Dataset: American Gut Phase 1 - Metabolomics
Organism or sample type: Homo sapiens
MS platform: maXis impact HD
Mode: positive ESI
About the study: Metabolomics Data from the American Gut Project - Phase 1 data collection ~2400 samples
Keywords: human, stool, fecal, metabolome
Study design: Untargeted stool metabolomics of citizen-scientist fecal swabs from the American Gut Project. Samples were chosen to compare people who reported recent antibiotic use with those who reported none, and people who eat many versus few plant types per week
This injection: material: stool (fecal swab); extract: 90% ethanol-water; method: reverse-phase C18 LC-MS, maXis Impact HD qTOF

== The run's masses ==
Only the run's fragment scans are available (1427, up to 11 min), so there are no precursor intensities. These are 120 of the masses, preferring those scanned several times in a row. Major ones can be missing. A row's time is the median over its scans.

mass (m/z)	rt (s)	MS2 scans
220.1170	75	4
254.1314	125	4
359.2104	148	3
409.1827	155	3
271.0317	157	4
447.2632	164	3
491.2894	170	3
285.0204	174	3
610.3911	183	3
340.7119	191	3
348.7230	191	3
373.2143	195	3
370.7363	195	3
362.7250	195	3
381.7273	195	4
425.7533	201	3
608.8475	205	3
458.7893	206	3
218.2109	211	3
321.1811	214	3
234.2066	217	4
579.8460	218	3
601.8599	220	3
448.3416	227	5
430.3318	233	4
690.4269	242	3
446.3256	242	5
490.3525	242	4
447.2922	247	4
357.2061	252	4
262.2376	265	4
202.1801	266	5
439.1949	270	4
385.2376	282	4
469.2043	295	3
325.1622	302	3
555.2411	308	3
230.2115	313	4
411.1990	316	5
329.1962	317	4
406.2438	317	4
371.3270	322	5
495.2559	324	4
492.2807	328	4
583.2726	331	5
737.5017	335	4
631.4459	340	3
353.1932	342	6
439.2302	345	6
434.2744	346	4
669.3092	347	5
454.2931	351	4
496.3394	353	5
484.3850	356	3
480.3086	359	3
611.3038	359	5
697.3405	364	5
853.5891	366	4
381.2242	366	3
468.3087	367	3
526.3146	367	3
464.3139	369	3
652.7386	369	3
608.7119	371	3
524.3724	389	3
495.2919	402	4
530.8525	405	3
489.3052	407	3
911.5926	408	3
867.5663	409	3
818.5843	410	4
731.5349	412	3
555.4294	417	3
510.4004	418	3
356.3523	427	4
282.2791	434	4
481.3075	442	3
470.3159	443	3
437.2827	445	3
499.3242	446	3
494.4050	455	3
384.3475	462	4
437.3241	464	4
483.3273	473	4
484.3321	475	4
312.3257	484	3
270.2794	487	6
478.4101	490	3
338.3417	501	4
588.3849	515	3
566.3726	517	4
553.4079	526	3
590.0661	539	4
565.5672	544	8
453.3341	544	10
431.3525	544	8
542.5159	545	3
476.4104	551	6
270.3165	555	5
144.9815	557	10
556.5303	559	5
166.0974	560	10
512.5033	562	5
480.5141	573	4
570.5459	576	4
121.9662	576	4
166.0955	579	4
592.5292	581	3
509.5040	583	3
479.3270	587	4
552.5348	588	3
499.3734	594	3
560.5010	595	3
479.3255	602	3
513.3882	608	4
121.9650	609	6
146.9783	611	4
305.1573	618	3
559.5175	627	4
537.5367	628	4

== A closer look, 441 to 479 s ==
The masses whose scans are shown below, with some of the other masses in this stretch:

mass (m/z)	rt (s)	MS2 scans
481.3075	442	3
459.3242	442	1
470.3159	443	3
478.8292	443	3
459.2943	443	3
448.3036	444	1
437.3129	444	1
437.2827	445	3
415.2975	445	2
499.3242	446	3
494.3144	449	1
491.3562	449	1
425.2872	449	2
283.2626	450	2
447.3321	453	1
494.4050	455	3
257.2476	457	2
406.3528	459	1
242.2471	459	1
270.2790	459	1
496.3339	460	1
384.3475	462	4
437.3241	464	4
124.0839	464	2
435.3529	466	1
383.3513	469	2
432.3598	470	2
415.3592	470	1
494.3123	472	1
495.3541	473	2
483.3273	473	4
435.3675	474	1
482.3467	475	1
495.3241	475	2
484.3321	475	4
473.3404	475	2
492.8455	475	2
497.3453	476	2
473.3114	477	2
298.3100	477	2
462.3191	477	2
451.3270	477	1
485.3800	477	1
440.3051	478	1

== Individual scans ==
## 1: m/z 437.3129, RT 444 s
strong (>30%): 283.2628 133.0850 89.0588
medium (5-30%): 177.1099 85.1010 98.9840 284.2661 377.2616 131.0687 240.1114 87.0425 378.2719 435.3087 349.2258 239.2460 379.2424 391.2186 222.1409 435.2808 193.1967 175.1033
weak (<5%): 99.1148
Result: Best ion formula, uncertain: C22H45O8+. A better scan would help confirm this.
Peak assignments: 283.2628: C18H35O2+; 133.0850: C6H13O3+; 89.0588: C4H9O2+; 85.1010: C6H13+

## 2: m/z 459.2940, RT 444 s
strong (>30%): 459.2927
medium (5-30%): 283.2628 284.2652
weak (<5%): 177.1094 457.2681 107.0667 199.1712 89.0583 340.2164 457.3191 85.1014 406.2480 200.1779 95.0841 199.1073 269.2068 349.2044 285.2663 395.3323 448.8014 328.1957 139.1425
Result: Best ion formula, uncertain: C24H43O8+. A better scan would help confirm this.
Peak assignments: 459.2927: precursor; 283.2628: C18H35O2+; 85.1014: C6H13+

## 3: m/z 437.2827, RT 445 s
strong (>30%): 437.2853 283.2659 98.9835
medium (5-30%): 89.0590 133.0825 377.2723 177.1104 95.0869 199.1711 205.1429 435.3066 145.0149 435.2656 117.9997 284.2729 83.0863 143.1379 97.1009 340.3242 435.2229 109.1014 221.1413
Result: Fragments with one fitting formula: 109.1014 C8H13+, 97.1009 C7H13+, 89.0590 C4H9O2+, 83.0863 C6H11+. Formula: undetermined. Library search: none.

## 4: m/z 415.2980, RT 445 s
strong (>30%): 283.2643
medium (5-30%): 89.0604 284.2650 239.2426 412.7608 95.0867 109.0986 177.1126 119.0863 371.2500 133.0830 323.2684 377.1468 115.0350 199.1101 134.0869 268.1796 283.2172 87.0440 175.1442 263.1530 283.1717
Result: Fragments with one fitting formula: 119.0863 C9H11+, 89.0604 C4H9O2+, 87.0440 C4H7O2+. Formula: undetermined. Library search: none.

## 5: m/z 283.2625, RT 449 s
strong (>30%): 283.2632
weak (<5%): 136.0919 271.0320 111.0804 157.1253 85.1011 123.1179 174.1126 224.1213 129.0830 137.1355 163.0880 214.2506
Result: The ion is C18H35O2+. A better scan would help confirm this.

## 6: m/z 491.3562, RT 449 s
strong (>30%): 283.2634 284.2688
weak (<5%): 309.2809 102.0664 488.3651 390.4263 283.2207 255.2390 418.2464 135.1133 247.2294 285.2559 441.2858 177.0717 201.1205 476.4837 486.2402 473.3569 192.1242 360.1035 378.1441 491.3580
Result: [M+H]+ of C26H50O8; a weak lead is CCCCCCCCCCCCCCCC(=O)OCCOCCOCCOCCOCC(=O)O or something close to it. A better scan would help confirm this.
Peak assignments: 491.3580: precursor; 283.2634: C18H35O2+

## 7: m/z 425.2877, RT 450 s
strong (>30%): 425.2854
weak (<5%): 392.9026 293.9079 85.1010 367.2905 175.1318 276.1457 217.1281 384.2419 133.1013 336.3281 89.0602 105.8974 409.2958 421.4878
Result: Best ion formula, uncertain: C22H42NaO6+. A better scan would help confirm this.

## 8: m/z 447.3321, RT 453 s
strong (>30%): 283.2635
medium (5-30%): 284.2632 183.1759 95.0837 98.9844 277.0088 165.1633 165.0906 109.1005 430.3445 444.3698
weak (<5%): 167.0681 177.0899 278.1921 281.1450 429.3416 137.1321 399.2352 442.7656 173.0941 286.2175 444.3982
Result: Best ion formula, uncertain: C24H47O7+.
Candidates for C24H46O7 [M+H]+, with the chance of each: 12% CCCCCCCCCCCCCCCC(=O)OCCOCC(O)C1OCC(O)C1O; 5% CCCCCCC(O)CCCCCCCCCCC(=O)OC(CO)C1OCC(O)C1O; 4% 2-[2-[2-(2-hexadecanoyloxyethoxy)ethoxy]ethoxy]acetic acid, CCCCCCCCCCCCCCCC(=O)OCCOCCOCCOCC(=O)O; 4% bhos#32, CC1OC(OCCCCCCCCCCCCCCCC(O)CC(=O)O)C(O)CC1O; 75% none of these
Peak assignments: 283.2635: C18H35O2+; 177.0899: C11H13O2+; 165.1633: C12H21+; 165.0906: C10H13O2+; 137.1321: C10H17+; 109.1005: C8H13+

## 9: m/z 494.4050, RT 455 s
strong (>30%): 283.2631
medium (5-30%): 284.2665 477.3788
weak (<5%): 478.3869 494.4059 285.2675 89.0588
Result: The ion is C26H56NO7+. Some main peaks are unassigned, so the spectrum may be mixed.

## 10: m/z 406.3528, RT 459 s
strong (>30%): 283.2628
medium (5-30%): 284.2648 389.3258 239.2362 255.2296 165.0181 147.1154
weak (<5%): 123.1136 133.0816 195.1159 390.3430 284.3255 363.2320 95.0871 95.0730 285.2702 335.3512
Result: Best ion formula, uncertain: C22H48NO5+. Another ion of the same compound would help confirm this. Some main peaks are unassigned, so the spectrum may be mixed.

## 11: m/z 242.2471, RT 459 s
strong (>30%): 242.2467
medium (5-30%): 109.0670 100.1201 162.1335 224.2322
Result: Best ion formula, uncertain: C15H32NO+. A better scan would help confirm this.

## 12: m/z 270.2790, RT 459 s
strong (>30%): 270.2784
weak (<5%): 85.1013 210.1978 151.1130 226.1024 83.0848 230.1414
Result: Best ion formula, uncertain: C17H36NO+.
Peak assignments: 270.2784: precursor; 85.1013: C6H13+; 83.0848: C6H11+

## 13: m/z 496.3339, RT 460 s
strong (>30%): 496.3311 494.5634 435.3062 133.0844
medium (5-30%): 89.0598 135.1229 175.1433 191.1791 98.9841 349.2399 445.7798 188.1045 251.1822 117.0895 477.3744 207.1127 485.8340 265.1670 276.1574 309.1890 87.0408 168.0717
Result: Fragments with one fitting formula: 89.0598 C4H9O2+. Formula: undetermined. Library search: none.

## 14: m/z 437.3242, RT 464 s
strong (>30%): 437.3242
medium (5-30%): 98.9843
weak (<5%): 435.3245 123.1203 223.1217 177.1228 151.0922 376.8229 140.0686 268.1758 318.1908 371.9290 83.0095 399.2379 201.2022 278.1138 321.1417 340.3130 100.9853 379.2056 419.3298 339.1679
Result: Best ion formula, uncertain: C24H46NaO5+. Another ion of the same compound would help confirm this.
Peak assignments: 437.3242: precursor; 83.0095: C2H4NaO2+

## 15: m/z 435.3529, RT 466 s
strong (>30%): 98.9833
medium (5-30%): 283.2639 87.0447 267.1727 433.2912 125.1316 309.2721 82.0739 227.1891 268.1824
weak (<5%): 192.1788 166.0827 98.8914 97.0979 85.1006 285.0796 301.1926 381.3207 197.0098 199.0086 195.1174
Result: [M+Na]+ of C24H48N2O3; a weak lead is 2-amino-6-(octadecanoylamino)hexanoic acid, CCCCCCCCCCCCCCCCCC(=O)NCCCCC(N)C(=O)O or something close to it. A better scan would help confirm this.
Peak assignments: 283.2639: C18H35O2+; 166.0827: C7H13NNaO2+; 125.1316: C9H17+; 87.0447: C4H7O2+

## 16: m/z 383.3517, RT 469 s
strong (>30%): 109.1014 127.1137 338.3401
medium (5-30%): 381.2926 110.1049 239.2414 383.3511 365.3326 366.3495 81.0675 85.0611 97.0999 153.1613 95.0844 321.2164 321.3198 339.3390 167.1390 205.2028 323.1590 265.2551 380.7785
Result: The ion is C24H47O3+. A better scan would help confirm this. Some main peaks are unassigned, so the spectrum may be mixed.

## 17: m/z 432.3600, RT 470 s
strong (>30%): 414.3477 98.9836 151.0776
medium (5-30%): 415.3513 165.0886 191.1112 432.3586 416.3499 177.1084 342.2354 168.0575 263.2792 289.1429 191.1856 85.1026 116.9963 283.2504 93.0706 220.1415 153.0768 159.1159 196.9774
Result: Best ion formula, uncertain: C26H46N3O2+. A better scan would help confirm this. Some main peaks are unassigned, so the spectrum may be mixed.

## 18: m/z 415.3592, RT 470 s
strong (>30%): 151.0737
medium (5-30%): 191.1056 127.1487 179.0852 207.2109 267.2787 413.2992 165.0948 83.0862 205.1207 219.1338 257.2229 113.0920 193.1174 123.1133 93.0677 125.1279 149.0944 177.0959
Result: The ion is C28H47O2+. A better scan would help confirm this. Some main peaks are unassigned, so the spectrum may be mixed.

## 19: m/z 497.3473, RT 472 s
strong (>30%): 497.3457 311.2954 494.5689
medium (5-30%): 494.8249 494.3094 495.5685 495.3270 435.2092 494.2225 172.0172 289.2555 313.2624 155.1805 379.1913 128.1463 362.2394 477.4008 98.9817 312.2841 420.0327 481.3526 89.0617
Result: Best ion formula, uncertain: C28H49O7+. A better scan would help confirm this.

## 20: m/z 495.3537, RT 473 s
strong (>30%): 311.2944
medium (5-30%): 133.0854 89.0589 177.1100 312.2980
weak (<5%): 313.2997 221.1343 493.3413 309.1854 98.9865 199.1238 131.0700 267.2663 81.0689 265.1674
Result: Best ion formula, uncertain: C24H52N2O6P+. A better scan would help confirm this.
Peak assignments: 311.2944: C20H39O2+

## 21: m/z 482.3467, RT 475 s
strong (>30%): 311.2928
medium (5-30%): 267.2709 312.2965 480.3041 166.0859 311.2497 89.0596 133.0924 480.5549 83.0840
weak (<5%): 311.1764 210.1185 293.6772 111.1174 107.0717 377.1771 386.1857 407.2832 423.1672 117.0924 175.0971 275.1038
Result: Fragments with one fitting formula: 89.0596 C4H9O2+. Ranked ion formulas (unconfirmed): C27H48NO6+ 0.16. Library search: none.

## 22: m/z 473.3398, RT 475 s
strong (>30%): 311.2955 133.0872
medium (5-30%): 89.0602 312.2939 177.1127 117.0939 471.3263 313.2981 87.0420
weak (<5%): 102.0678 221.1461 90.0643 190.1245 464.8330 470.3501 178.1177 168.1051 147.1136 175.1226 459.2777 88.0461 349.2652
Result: [M+Na]+ of C31H46O2; a weak lead is Phylloquinone, CC(=CCC1=C(C)C(=O)c2ccccc2C1=O)CCCC(C)CCCC(C)CCCC(C)C or something close to it. A better scan would help confirm this.
Peak assignments: 311.2955: C20H39O2+

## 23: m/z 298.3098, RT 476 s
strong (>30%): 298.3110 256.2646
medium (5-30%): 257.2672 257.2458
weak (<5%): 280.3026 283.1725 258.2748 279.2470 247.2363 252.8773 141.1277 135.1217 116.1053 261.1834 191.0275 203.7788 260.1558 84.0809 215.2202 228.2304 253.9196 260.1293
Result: The ion is C19H40NO+. A better scan would help confirm this.

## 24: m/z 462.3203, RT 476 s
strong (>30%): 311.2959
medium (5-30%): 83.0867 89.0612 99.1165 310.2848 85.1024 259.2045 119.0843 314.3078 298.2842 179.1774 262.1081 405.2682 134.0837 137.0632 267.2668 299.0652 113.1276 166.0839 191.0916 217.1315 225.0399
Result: Best ion formula, uncertain: C27H44NO5+.

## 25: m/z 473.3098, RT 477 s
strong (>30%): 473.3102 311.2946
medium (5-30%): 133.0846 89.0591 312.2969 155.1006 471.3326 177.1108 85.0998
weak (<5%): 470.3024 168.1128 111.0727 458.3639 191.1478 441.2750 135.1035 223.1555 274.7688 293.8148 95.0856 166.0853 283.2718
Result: Best ion formula, uncertain: C25H45O8+. A better scan would help confirm this.
Peak assignments: 473.3102: precursor; 311.2946: C20H39O2+; 177.1108: C8H17O4+; 95.0856: C7H11+; 89.0591: C4H9O2+

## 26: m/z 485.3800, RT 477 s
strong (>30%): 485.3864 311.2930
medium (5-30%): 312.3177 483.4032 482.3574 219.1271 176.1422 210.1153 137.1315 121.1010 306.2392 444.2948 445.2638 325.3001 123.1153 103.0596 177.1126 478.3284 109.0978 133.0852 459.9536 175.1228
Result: Fragments with one fitting formula: 137.1315 C10H17+, 121.1010 C9H13+. Formula: undetermined. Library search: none.

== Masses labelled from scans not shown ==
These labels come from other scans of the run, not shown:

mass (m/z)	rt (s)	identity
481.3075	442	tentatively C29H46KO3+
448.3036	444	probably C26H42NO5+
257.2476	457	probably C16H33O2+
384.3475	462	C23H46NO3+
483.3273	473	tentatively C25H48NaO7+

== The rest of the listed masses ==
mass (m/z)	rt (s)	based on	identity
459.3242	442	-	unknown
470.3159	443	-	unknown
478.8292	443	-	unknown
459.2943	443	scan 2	tentatively C24H43O8+
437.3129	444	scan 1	tentatively C22H45O8+
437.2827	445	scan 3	unknown
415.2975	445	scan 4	unknown
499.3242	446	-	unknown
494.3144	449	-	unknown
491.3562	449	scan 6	tentatively CCCCCCCCCCCCCCCC(=O)OCCOCCOCCOCCOCC(=O)O or an isomer, C26H50O8 [M+H]+, usually a lab contaminant
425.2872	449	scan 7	tentatively C22H42NaO6+
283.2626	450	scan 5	probably C18H35O2+
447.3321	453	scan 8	tentatively C24H47O7+
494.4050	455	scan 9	probably C26H56NO7+ (the spectrum may be mixed)
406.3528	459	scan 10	tentatively C22H48NO5+ (the spectrum may be mixed)
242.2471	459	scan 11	tentatively C15H32NO+
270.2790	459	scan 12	tentatively C17H36NO+
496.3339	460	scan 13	unknown
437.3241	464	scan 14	tentatively C24H46NaO5+
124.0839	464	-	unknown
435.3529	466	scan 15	tentatively 2-amino-6-(octadecanoylamino)hexanoic acid or an isomer, C24H48N2O3 [M+Na]+
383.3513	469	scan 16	probably C24H47O3+ (the spectrum may be mixed)
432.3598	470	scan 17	tentatively C26H46N3O2+ (the spectrum may be mixed)
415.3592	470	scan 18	probably C28H47O2+ (the spectrum may be mixed)
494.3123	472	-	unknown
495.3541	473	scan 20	tentatively C24H52N2O6P+
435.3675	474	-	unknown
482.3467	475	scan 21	unknown
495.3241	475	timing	probably [M+2Na-H]+ of the molecule that gives 473.3404 (tentatively Phylloquinone or an isomer)
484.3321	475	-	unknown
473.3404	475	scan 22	tentatively Phylloquinone or an isomer, C31H46O2 [M+Na]+
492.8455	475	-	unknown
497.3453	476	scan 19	tentatively C28H49O7+
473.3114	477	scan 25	tentatively C25H45O8+
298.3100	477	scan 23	probably C19H40NO+
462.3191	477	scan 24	tentatively C27H44NO5+
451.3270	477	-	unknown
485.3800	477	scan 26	unknown
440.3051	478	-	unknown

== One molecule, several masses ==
- At 475 s, 2 masses probably come from one molecule, tentatively Phylloquinone or an isomer (C31H46O2): 473.3404 [M+Na]+ and 495.3241 [M+2Na-H]+.